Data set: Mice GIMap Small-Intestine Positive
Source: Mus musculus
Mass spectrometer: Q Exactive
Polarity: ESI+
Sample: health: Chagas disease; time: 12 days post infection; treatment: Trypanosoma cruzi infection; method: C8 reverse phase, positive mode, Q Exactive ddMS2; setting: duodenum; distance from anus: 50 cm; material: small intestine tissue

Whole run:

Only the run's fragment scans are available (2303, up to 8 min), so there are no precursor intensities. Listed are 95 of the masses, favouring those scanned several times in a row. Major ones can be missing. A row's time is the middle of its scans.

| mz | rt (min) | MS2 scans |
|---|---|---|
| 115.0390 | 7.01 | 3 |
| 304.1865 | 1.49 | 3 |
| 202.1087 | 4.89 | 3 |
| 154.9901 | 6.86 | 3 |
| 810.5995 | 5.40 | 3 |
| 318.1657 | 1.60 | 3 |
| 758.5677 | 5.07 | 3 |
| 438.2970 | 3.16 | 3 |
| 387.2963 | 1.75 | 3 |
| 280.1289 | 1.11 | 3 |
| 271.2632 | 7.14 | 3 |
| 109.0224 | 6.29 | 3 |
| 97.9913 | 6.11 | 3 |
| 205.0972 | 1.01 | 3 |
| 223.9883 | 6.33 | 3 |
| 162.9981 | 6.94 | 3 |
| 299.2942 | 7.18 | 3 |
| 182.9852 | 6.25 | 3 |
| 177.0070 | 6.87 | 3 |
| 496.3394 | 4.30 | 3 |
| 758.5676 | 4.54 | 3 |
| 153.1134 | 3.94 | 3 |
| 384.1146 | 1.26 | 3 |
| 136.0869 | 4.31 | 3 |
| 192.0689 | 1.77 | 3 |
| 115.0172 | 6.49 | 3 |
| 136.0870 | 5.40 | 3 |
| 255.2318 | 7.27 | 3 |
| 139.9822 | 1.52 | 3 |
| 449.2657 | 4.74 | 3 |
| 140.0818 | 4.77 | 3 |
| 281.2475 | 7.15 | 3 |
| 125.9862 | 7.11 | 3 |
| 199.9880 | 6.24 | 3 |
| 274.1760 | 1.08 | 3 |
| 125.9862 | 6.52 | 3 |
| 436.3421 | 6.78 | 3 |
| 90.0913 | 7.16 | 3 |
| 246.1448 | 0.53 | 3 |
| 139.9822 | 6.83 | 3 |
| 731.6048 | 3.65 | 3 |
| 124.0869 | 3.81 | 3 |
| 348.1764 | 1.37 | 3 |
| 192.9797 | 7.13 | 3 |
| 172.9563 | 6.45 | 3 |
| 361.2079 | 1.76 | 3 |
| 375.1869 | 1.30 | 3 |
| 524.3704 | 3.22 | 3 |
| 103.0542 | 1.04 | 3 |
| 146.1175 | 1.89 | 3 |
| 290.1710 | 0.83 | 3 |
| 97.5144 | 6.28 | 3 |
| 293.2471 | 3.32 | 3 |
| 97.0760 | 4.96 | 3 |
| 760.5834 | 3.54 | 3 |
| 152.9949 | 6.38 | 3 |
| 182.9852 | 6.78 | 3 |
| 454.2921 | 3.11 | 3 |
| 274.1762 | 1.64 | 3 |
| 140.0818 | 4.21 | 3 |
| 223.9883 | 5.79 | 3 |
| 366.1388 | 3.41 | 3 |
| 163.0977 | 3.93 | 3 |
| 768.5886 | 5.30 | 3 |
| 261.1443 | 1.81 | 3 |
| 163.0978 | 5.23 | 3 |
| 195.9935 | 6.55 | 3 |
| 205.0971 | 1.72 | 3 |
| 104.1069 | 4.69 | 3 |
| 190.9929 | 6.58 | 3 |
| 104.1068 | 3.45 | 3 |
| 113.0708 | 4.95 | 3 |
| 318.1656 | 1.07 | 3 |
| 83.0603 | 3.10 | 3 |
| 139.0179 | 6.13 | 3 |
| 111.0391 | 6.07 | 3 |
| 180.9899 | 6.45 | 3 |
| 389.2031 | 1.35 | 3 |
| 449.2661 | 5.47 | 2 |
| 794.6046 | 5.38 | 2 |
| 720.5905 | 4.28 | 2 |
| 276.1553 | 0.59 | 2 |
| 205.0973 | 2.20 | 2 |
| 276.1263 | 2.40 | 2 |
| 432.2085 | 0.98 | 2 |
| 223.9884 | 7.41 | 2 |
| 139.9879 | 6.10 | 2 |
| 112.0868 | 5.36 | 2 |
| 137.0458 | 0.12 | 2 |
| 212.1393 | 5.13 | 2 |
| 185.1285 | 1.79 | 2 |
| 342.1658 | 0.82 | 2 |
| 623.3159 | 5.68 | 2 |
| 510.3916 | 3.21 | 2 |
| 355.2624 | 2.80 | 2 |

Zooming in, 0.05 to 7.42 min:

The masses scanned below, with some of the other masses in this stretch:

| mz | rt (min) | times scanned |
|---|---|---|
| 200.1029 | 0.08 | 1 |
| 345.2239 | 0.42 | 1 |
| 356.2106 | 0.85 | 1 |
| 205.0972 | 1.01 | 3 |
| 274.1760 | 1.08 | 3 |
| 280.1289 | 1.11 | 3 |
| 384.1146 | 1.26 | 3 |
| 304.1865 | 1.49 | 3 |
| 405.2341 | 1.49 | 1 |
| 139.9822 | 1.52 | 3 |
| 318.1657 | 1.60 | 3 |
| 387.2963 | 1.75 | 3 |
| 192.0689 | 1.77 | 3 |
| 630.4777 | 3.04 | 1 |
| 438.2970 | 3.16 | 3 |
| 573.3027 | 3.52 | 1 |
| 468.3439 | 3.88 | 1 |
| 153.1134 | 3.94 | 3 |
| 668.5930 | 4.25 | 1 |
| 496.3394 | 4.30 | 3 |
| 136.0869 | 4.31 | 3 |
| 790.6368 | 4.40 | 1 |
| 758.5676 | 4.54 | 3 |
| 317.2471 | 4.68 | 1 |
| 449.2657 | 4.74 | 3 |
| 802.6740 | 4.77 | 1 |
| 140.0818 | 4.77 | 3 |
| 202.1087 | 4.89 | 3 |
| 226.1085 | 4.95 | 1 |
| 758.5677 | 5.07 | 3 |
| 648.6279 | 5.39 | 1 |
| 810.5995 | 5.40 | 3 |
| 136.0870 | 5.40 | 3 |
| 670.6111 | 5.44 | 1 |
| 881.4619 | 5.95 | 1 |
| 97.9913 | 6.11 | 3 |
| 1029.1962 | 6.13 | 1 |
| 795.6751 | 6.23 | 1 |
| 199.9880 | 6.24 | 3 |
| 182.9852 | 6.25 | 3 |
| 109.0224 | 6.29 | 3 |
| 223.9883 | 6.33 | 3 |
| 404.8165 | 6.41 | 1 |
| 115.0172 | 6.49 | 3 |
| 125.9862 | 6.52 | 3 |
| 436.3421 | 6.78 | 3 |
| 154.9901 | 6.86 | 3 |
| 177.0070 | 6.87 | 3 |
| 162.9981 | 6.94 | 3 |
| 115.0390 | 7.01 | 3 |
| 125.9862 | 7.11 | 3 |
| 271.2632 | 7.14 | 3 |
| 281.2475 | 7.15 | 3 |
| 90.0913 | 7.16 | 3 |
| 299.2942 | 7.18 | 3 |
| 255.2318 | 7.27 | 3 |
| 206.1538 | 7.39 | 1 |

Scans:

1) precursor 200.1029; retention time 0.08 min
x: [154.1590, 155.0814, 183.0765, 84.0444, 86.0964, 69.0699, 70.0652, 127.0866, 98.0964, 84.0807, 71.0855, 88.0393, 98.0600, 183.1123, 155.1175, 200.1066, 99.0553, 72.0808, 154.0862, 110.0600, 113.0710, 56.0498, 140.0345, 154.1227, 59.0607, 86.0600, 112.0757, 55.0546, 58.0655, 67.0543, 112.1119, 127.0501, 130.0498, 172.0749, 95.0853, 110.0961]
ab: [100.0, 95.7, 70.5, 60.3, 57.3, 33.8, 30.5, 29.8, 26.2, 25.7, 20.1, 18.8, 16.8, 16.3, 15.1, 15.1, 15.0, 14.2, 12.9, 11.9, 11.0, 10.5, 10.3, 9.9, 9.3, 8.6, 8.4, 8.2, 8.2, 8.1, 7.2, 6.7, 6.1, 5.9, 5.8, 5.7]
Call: Tentative composition C8H14N3O3+. This spectrum alone may not be enough to confirm it. Confidence 0.83.
Fragment ions:
m/z 183.0765 C8H11N2O3+
m/z 155.0814 C7H11N2O2+
m/z 140.0345 C6H6NO3+
m/z 130.0498 C5H8NO3+
m/z 127.0866 C6H11N2O+
m/z 127.0501 C5H7N2O2+
m/z 113.0710 C5H9N2O+
m/z 112.1119 C7H14N+
m/z 112.0757 C6H10NO+
m/z 110.0961 C7H12N+
m/z 110.0600 C6H8NO+
m/z 99.0553 C4H7N2O+
m/z 98.0964 C6H12N+
m/z 98.0600 C5H8NO+
m/z 95.0853 C7H11+
m/z 88.0393 C3H6NO2+
m/z 86.0964 C5H12N+
m/z 86.0600 C4H8NO+
m/z 84.0807 C5H10N+
m/z 84.0444 C4H6NO+
m/z 72.0808 C4H10N+
m/z 71.0855 C5H11+
m/z 70.0652 C4H8N+
m/z 69.0699 C5H9+
m/z 67.0543 C5H7+
m/z 59.0607 C2H7N2+
m/z 58.0655 C3H8N+
m/z 56.0498 C3H6N+
m/z 55.0546 C4H7+
Chance of each structure for C8H13N3O3 [M+H]+:
0.19 3-[(2S,5S)-5-methyl-3,6-dioxopiperazin-2-yl]propanamide, CC1NC(=O)C(CCC(N)=O)NC1=O
0.81 other

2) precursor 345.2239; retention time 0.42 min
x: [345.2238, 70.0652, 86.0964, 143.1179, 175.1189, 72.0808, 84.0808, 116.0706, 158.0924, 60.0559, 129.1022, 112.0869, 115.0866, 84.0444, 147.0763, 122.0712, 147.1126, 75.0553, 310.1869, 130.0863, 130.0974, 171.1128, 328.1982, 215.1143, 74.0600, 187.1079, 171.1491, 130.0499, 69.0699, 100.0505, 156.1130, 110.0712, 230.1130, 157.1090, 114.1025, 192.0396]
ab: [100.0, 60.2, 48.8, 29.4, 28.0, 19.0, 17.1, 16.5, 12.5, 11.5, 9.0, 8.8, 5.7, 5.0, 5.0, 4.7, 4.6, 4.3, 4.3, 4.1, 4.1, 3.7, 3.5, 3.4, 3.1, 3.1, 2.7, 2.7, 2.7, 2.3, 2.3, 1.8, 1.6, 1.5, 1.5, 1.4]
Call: [M+H]+ of C14H28N6O4; a weak lead is Gly-Ile-Arg, CCC(C)C(NC(=O)CN)C(=O)NC(CCCN=C(N)N)C(=O)O or something close to it. Confidence 0.52. Likely class: Polypeptides.
Fragment ions:
m/z 345.2238 C14H29N6O4+ precursor
m/z 328.1982 C14H26N5O4+
m/z 310.1869 C14H24N5O3+
m/z 215.1143 C8H15N4O3+
m/z 187.1079 C8H15N2O3+
m/z 175.1189 C6H15N4O2+
m/z 171.1491 C9H19N2O+
m/z 171.1128 C8H15N2O2+
m/z 158.0924 C6H12N3O2+
m/z 147.1126 C6H15N2O2+
m/z 147.0763 C5H11N2O3+
m/z 143.1179 C7H15N2O+
m/z 130.0974 C5H12N3O+
m/z 130.0863 C6H12NO2+
m/z 130.0499 C5H8NO3+
m/z 129.1022 C6H13N2O+
m/z 122.0712 C6H8N3+
m/z 116.0706 C5H10NO2+
m/z 115.0866 C5H11N2O+
m/z 112.0869 C5H10N3+
m/z 86.0964 C5H12N+
m/z 84.0808 C5H10N+
m/z 84.0444 C4H6NO+
m/z 75.0553 C2H7N2O+
m/z 74.0600 C3H8NO+
m/z 72.0808 C4H10N+
m/z 70.0652 C4H8N+
m/z 69.0699 C5H9+

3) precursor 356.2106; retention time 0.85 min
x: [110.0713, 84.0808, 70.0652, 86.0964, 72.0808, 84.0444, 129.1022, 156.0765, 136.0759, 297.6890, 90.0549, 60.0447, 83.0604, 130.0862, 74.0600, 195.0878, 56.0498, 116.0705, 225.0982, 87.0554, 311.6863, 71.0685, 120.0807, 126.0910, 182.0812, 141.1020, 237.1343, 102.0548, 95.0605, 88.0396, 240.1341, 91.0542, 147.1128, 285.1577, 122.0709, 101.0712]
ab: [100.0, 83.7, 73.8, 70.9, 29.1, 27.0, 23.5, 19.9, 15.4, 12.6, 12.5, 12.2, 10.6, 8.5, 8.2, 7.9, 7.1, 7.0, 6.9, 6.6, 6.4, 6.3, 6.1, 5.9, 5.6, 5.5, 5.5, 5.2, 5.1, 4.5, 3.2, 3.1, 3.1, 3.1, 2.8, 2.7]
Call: By mass alone: 156.0765 C6H10N3O2+, 141.1020 C7H13N2O+, 136.0759 C8H10NO+, 130.0862 C6H12NO2+, 129.1022 C6H13N2O+, 120.0807 C8H10N+, 116.0705 C5H10NO2+, 110.0713 C5H8N3+, 102.0548 C4H8NO2+, 95.0605 C5H7N2+, 90.0549 C3H8NO2+, 87.0554 C3H7N2O+, 86.0964 C5H12N+, 84.0808 C5H10N+, 84.0444 C4H6NO+, 83.0604 C4H7N2+, 74.0600 C3H8NO+, 72.0808 C4H10N+, 70.0652 C4H8N+, 60.0447 C2H6NO+, 56.0498 C3H6N+. Candidate ion formulas, none certain: C16H30N5O2S+ 0.12.

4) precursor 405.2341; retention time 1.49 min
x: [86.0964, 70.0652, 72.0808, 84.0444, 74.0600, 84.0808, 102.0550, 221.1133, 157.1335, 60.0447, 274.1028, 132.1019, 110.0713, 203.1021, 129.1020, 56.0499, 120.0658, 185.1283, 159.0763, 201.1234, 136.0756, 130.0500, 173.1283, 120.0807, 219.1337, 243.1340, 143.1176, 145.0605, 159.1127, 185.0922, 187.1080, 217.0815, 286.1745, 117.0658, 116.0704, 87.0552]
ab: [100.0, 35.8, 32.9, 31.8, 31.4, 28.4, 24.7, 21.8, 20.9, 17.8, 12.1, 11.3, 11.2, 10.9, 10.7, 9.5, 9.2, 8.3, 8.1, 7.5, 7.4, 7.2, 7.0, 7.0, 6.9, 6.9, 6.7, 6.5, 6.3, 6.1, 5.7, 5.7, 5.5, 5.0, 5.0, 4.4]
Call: Tentative composition C17H33N4O7+. Confidence 0.68.
Fragment ions:
m/z 274.1028 C10H16N3O6+
m/z 243.1340 C11H19N2O4+
m/z 221.1133 C8H17N2O5+
m/z 219.1337 C9H19N2O4+
m/z 217.0815 C8H13N2O5+
m/z 203.1021 C8H15N2O4+
m/z 201.1234 C9H17N2O3+
m/z 187.1080 C8H15N2O3+
m/z 185.1283 C9H17N2O2+
m/z 185.0922 C8H13N2O3+
m/z 173.1283 C8H17N2O2+
m/z 159.1127 C7H15N2O2+
m/z 159.0763 C6H11N2O3+
m/z 157.1335 C8H17N2O+
m/z 145.0605 C5H9N2O3+
m/z 143.1176 C7H15N2O+
m/z 136.0756 C8H10NO+
m/z 132.1019 C6H14NO2+
m/z 130.0500 C5H8NO3+
m/z 129.1020 C6H13N2O+
m/z 120.0807 C8H10N+
m/z 120.0658 C4H10NO3+
m/z 117.0658 C4H9N2O2+
m/z 116.0704 C5H10NO2+
m/z 110.0713 C5H8N3+
m/z 102.0550 C4H8NO2+
m/z 87.0552 C3H7N2O+
m/z 86.0964 C5H12N+
m/z 84.0808 C5H10N+
m/z 84.0444 C4H6NO+
m/z 74.0600 C3H8NO+
m/z 72.0808 C4H10N+
m/z 70.0652 C4H8N+
m/z 60.0447 C2H6NO+
m/z 56.0499 C3H6N+

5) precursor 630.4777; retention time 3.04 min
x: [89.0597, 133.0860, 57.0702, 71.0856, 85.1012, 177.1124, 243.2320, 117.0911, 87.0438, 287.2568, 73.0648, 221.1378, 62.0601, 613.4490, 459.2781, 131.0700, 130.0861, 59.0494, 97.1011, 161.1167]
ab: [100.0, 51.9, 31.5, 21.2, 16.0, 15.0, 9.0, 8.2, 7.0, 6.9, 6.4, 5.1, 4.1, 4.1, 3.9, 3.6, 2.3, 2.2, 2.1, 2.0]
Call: [M+NH4]+ of C31H64O11; a weak lead is CCCCCCCCCCCOCCOCCOCCOCCOCCOCCOCCOCCOCCOCCO or something close to it. Confidence 0.60. Likely class: Organooxygen compounds.
Fragment ions:
m/z 287.2568 C17H35O3+
m/z 243.2320 C15H31O2+
m/z 221.1378 C10H21O5+
m/z 177.1124 C8H17O4+
m/z 133.0860 C6H13O3+
m/z 117.0911 C6H13O2+
m/z 89.0597 C4H9O2+
m/z 87.0438 C4H7O2+
m/z 85.1012 C6H13+
m/z 73.0648 C4H9O+
m/z 71.0856 C5H11+
m/z 57.0702 C4H9+

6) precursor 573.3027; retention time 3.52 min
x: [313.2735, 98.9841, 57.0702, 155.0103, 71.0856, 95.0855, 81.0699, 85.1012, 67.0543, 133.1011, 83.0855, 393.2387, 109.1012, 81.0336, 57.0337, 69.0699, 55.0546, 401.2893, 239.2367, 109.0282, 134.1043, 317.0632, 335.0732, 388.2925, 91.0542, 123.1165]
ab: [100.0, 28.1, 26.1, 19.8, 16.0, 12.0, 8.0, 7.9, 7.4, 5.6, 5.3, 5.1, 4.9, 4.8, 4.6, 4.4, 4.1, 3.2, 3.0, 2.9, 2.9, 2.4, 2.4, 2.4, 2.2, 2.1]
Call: Tentatively the lipid LPI 16:0 (C25H49O12P, [M+H]+). Confidence 0.51.
Fragment ions:
m/z 393.2387 C19H38O6P+
m/z 313.2735 C19H37O3+
m/z 155.0103 C3H8O5P+
m/z 133.1011 C10H13+
m/z 109.1012 C8H13+
m/z 98.9841 H4O4P+
m/z 95.0855 C7H11+
m/z 85.1012 C6H13+
m/z 83.0855 C6H11+
m/z 81.0699 C6H9+
m/z 81.0336 C5H5O+
m/z 71.0856 C5H11+
m/z 69.0699 C5H9+
m/z 67.0543 C5H7+
m/z 57.0702 C4H9+
m/z 57.0337 C3H5O+
m/z 55.0546 C4H7+

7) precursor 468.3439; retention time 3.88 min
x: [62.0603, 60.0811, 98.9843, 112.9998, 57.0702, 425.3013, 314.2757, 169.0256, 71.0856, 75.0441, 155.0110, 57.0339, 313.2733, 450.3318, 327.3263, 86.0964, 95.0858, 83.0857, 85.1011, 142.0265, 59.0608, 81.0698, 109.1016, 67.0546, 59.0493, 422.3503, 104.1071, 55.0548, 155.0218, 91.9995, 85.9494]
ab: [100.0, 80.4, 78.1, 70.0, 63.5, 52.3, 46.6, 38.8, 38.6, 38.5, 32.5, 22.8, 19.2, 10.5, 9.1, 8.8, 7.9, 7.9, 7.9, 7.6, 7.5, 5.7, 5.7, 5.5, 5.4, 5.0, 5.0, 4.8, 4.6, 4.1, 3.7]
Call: Tentatively the lipid LPE O-18:0 (C23H50NO6P, [M+H]+). This spectrum alone may not be enough to confirm it. Confidence 0.54.
Fragment ions:
m/z 425.3013 C21H46O6P+
m/z 327.3263 C21H43O2+
m/z 313.2733 C19H37O3+
m/z 169.0256 C4H10O5P+
m/z 155.0110 C3H8O5P+
m/z 142.0265 C2H9NO4P+
m/z 112.9998 CH6O4P+
m/z 109.1016 C8H13+
m/z 104.1071 C5H14NO+
m/z 98.9843 H4O4P+
m/z 95.0858 C7H11+
m/z 86.0964 C5H12N+
m/z 85.1011 C6H13+
m/z 83.0857 C6H11+
m/z 81.0698 C6H9+
m/z 75.0441 C3H7O2+
m/z 71.0856 C5H11+
m/z 67.0546 C5H7+
m/z 62.0603 C2H8NO+
m/z 60.0811 C3H10N+
m/z 59.0493 C3H7O+
m/z 57.0702 C4H9+
m/z 57.0339 C3H5O+
m/z 55.0548 C4H7+

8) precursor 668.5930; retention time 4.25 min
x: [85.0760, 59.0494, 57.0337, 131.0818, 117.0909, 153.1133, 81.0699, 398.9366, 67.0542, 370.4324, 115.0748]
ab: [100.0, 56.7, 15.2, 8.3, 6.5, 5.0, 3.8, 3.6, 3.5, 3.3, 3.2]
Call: By mass alone: 153.1133 C7H13N4+, 131.0818 C5H11N2O2+, 117.0909 C6H13O2+, 85.0760 C4H9N2+, 59.0494 C3H7O+, 57.0337 C3H5O+. Candidate ion formulas, none certain: C39H78N3O5+ 0.25.

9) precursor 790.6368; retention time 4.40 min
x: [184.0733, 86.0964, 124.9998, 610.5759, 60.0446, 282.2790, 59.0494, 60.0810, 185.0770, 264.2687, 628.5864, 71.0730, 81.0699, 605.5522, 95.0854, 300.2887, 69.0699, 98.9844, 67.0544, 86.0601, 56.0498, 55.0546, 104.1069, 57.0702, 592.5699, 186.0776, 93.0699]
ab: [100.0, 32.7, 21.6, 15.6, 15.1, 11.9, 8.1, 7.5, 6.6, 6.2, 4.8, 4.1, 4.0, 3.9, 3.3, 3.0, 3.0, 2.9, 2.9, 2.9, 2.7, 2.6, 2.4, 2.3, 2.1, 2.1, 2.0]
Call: Neutral losses: C6H12O6 to 610.5759. By mass alone: 86.0964 C5H12N+, 60.0810 C3H10N+, 60.0446 C2H6NO+, 59.0494 C3H7O+.

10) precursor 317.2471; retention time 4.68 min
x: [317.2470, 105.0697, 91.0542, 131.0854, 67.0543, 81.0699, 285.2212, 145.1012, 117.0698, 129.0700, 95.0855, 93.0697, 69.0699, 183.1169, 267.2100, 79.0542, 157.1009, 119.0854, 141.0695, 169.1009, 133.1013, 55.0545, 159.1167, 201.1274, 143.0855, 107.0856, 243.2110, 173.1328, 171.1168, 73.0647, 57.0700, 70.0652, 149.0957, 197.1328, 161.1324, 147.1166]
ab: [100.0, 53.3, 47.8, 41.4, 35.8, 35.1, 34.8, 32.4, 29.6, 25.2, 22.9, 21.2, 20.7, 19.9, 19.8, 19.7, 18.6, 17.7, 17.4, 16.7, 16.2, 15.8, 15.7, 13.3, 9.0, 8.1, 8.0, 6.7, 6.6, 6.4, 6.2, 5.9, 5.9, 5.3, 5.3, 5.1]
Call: Neutral losses: CH4O to 285.2212. By mass alone: 173.1328 C13H17+, 171.1168 C13H15+, 161.1324 C12H17+, 159.1167 C12H15+, 157.1009 C12H13+, 147.1166 C11H15+, 145.1012 C11H13+, 143.0855 C11H11+, 133.1013 C10H13+, 131.0854 C10H11+, 129.0700 C10H9+, 119.0854 C9H11+, 117.0698 C9H9+, 107.0856 C8H11+, 105.0697 C8H9+, 95.0855 C7H11+, 93.0697 C7H9+, 91.0542 C7H7+, 81.0699 C6H9+, 79.0542 C6H7+, 73.0647 C4H9O+, 70.0652 C4H8N+, 69.0699 C5H9+, 67.0543 C5H7+, 57.0700 C4H9+, 55.0545 C4H7+.

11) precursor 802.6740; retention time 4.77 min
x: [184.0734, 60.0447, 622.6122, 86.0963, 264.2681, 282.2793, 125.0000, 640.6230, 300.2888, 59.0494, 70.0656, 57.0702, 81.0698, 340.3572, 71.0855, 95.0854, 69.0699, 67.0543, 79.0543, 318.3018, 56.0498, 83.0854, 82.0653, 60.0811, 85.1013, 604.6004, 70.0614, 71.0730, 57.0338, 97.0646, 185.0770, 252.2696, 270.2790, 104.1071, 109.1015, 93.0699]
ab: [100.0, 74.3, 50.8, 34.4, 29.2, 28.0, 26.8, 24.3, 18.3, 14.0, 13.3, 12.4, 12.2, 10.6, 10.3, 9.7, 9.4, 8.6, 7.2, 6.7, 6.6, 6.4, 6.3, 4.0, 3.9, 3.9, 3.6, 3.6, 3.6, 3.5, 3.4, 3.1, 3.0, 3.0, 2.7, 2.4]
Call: Neutral losses: C6H10O5 to 640.6230, C6H12O6 to 622.6122. By mass alone: 95.0854 C7H11+, 86.0963 C5H12N+, 83.0854 C6H11+, 82.0653 C5H8N+, 81.0698 C6H9+, 79.0543 C6H7+, 71.0855 C5H11+, 70.0656 C4H8N+, 69.0699 C5H9+, 67.0543 C5H7+, 60.0447 C2H6NO+, 59.0494 C3H7O+, 57.0702 C4H9+, 56.0498 C3H6N+.

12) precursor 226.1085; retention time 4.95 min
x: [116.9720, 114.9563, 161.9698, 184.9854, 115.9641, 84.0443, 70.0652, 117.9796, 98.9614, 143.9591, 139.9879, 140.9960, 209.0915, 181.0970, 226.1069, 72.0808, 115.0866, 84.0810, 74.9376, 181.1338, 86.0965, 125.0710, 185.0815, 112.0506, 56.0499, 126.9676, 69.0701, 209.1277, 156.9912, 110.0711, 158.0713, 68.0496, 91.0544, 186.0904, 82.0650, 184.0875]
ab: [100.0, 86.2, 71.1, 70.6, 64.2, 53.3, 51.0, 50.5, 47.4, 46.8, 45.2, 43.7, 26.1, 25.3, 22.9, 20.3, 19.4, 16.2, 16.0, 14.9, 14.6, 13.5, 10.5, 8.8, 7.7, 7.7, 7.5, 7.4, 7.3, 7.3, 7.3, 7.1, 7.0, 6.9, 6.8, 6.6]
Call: By mass alone: 158.0713 C9H8N3+, 110.0711 C5H8N3+, 91.0544 C7H7+, 86.0965 C5H12N+, 84.0810 C5H10N+, 84.0443 C4H6NO+, 82.0650 C5H8N+, 72.0808 C4H10N+, 70.0652 C4H8N+, 69.0701 C5H9+, 68.0496 C4H6N+, 56.0499 C3H6N+.

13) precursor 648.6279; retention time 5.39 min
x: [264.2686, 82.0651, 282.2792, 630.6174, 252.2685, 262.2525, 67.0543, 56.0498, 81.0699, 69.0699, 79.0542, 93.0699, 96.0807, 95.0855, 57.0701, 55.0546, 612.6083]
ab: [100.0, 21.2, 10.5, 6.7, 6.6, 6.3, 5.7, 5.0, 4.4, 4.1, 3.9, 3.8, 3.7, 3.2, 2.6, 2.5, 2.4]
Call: [M+H]+ of Cer 18:1;O2/24:1, C42H81NO3 (rule-based lipid annotation).
Fragment ions:
m/z 630.6174 C42H80NO2+
m/z 282.2792 C18H36NO+
m/z 264.2686 C18H34N+
m/z 262.2525 C18H32N+
m/z 252.2685 C17H34N+
m/z 82.0651 C5H8N+
m/z 81.0699 C6H9+
m/z 69.0699 C5H9+
m/z 67.0543 C5H7+
m/z 56.0498 C3H6N+

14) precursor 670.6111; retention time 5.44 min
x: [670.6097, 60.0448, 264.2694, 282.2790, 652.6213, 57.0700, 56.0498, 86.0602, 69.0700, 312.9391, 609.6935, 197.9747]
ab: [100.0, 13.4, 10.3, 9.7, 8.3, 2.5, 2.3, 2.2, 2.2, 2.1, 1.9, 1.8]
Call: Comes out with scan 13, and together they fit one molecule, C42H81NO3, as [M+H]+ there and [M+Na]+ here. Tentatively the lipid Cer 42:2;O2 (C42H81NO3, [M+Na]+). Confidence 0.61.
Fragment ions:
m/z 670.6097 C42H81NNaO3+ precursor
m/z 282.2790 C18H36NO+
m/z 264.2694 C18H34N+
m/z 86.0602 C4H8NO+
m/z 69.0700 C5H9+
m/z 60.0448 C2H6NO+
m/z 57.0700 C4H9+
m/z 56.0498 C3H6N+

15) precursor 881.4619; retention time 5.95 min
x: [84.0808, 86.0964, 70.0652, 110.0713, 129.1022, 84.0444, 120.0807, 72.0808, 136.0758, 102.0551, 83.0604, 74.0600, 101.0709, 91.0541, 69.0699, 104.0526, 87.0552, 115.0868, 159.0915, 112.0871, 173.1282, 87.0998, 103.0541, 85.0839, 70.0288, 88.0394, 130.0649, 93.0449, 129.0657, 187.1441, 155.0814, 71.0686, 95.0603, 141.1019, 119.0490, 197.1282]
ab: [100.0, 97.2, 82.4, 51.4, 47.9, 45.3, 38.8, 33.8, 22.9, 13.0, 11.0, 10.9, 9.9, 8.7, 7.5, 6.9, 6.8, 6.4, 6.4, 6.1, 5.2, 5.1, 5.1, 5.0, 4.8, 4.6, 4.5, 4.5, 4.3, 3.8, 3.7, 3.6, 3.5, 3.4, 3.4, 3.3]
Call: By mass alone: 159.0915 C10H11N2+, 136.0758 C8H10NO+, 129.1022 C6H13N2O+, 120.0807 C8H10N+, 115.0868 C5H11N2O+, 112.0871 C5H10N3+, 110.0713 C5H8N3+, 103.0541 C8H7+, 102.0551 C4H8NO2+, 101.0709 C4H9N2O+, 91.0541 C7H7+, 87.0552 C3H7N2O+, 86.0964 C5H12N+, 84.0808 C5H10N+, 84.0444 C4H6NO+, 83.0604 C4H7N2+, 74.0600 C3H8NO+, 72.0808 C4H10N+, 70.0652 C4H8N+, 69.0699 C5H9+.

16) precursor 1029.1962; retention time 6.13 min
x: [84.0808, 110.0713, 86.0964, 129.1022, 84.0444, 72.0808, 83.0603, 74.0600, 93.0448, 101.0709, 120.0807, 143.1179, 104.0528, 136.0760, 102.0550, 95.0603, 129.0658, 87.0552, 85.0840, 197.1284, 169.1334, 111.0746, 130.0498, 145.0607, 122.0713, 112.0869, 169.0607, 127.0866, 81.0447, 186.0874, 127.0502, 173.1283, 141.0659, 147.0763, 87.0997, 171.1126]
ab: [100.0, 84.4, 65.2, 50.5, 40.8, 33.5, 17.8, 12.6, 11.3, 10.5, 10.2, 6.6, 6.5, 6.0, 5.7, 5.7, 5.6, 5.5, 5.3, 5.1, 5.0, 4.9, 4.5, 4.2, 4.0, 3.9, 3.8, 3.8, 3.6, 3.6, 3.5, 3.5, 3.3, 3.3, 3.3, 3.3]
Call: By mass alone: 169.1334 C9H17N2O+, 143.1179 C7H15N2O+, 136.0760 C8H10NO+, 129.1022 C6H13N2O+, 129.0658 C5H9N2O2+, 120.0807 C8H10N+, 110.0713 C5H8N3+, 102.0550 C4H8NO2+, 101.0709 C4H9N2O+, 95.0603 C5H7N2+, 93.0448 C5H5N2+, 87.0552 C3H7N2O+, 86.0964 C5H12N+, 84.0808 C5H10N+, 84.0444 C4H6NO+, 83.0603 C4H7N2+, 74.0600 C3H8NO+, 72.0808 C4H10N+.

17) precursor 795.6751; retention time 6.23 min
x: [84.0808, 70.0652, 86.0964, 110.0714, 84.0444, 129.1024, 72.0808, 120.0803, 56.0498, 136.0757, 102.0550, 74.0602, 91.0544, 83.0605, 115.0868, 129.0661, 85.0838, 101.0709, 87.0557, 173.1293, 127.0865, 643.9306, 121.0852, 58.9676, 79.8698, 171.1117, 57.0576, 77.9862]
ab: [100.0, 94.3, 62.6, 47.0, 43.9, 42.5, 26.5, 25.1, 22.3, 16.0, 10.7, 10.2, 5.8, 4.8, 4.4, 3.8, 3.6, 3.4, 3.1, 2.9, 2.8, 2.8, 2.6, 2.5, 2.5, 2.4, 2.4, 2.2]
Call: By mass alone: 136.0757 C8H10NO+, 129.1024 C6H13N2O+, 120.0803 C8H10N+, 110.0714 C5H8N3+, 102.0550 C4H8NO2+, 91.0544 C7H7+, 86.0964 C5H12N+, 84.0808 C5H10N+, 84.0444 C4H6NO+, 74.0602 C3H8NO+, 72.0808 C4H10N+, 70.0652 C4H8N+, 56.0498 C3H6N+.

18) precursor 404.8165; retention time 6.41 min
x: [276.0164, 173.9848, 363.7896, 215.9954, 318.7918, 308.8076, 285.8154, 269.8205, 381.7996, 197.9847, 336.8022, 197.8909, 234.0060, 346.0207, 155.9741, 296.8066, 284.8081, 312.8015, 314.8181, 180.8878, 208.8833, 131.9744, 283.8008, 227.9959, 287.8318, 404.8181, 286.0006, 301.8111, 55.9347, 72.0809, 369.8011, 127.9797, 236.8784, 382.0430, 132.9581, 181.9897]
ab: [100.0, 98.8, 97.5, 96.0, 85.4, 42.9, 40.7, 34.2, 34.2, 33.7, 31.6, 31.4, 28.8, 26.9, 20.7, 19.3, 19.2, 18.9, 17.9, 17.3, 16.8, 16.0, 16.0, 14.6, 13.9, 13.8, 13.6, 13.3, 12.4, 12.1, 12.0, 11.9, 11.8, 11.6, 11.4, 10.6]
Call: Likely inorganic or metal-containing ion. Confidence 0.80.

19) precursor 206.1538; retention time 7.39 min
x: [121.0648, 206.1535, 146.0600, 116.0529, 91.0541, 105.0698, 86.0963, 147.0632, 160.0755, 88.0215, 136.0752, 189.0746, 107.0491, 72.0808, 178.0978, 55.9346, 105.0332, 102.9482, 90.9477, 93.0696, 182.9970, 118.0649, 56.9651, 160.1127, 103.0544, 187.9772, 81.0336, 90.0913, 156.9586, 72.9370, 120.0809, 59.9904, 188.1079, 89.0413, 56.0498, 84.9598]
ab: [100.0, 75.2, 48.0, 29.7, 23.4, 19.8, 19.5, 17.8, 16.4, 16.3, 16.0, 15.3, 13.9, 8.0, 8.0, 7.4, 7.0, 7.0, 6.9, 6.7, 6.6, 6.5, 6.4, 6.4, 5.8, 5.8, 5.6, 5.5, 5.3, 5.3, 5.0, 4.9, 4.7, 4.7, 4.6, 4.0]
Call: C13H20NO+; most likely C13H19NO as [M+H]+. No structure assigned. Confidence 0.76.
Fragment ions:
m/z 206.1535 C13H20NO+ precursor
m/z 160.1127 C11H14N+
m/z 136.0752 C8H10NO+
m/z 121.0648 C8H9O+
m/z 120.0809 C8H10N+
m/z 118.0649 C8H8N+
m/z 107.0491 C7H7O+
m/z 105.0698 C8H9+
m/z 105.0332 C7H5O+
m/z 103.0544 C8H7+
m/z 93.0696 C7H9+
m/z 91.0541 C7H7+
m/z 90.0913 C4H12NO+
m/z 86.0963 C5H12N+
m/z 81.0336 C5H5O+
m/z 72.0808 C4H10N+
m/z 56.0498 C3H6N+

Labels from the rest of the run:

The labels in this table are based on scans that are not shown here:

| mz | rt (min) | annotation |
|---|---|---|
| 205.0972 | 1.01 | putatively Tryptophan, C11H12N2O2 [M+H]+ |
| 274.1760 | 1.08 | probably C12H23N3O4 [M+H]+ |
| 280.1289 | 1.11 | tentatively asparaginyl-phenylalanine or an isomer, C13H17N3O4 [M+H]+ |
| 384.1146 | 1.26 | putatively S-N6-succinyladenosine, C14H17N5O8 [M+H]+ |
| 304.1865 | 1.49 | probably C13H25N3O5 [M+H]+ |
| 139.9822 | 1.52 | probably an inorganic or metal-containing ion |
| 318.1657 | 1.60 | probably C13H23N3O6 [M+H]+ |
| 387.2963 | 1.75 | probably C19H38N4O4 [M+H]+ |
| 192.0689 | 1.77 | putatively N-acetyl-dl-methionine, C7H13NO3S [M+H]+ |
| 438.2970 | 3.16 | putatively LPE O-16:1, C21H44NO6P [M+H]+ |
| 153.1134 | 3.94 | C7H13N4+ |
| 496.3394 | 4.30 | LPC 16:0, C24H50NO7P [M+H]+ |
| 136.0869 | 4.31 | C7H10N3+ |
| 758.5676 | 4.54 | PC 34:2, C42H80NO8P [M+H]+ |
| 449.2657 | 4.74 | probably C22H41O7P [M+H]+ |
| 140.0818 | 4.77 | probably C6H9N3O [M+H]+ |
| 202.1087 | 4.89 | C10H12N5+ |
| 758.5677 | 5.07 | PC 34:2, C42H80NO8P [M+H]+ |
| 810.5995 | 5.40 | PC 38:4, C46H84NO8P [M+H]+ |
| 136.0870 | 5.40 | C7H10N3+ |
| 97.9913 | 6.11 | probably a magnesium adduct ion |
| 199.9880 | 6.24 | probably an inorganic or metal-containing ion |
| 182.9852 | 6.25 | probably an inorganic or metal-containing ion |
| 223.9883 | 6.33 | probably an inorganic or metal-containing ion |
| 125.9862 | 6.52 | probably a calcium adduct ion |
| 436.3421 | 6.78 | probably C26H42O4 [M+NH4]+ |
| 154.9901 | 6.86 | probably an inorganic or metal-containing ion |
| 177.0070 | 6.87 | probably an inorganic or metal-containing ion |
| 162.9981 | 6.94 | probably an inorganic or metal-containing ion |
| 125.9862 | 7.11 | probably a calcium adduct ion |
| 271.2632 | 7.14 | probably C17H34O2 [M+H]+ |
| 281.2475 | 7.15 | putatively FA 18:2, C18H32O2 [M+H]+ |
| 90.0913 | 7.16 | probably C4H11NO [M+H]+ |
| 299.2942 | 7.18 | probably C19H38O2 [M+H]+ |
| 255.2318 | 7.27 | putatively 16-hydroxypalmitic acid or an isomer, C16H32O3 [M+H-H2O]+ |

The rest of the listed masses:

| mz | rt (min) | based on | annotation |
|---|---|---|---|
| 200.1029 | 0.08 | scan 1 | tentatively C8H14N3O3+ |
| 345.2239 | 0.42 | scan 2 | tentatively Gly-Ile-Arg or an isomer, C14H28N6O4 [M+H]+ |
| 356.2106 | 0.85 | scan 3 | unknown |
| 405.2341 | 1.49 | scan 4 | tentatively C17H33N4O7+ |
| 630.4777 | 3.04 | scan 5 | tentatively CCCCCCCCCCCOCCOCCOCCOCCOCCOCCOCCOCCOCCOCCO or an isomer, C31H64O11 [M+NH4]+, usually a lab contaminant |
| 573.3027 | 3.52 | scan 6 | tentatively LPI 16:0, C25H49O12P [M+H]+ |
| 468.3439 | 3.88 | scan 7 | tentatively LPE O-18:0, C23H50NO6P [M+H]+ |
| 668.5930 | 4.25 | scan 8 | unknown |
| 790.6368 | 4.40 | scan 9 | unknown |
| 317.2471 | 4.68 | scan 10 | unknown |
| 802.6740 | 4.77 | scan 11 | unknown |
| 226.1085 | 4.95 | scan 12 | unknown |
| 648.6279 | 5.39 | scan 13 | Cer 18:1;O2/24:1, C42H81NO3 [M+H]+ |
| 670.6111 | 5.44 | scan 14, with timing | probably [M+Na]+ of the molecule that gives 648.6279 (Cer 18:1;O2/24:1) |
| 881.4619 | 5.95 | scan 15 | unknown |
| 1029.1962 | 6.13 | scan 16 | unknown |
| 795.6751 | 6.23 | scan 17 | unknown |
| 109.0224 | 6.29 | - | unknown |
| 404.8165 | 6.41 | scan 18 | probably an inorganic or metal-containing ion |
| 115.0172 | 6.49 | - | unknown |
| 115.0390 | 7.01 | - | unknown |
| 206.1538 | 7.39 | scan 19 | probably C13H19NO [M+H]+ |

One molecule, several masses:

- At 5.39 min, 2 masses probably come from one molecule, Cer 18:1;O2/24:1 (C42H81NO3): 648.6279 [M+H]+ and 670.6111 [M+Na]+.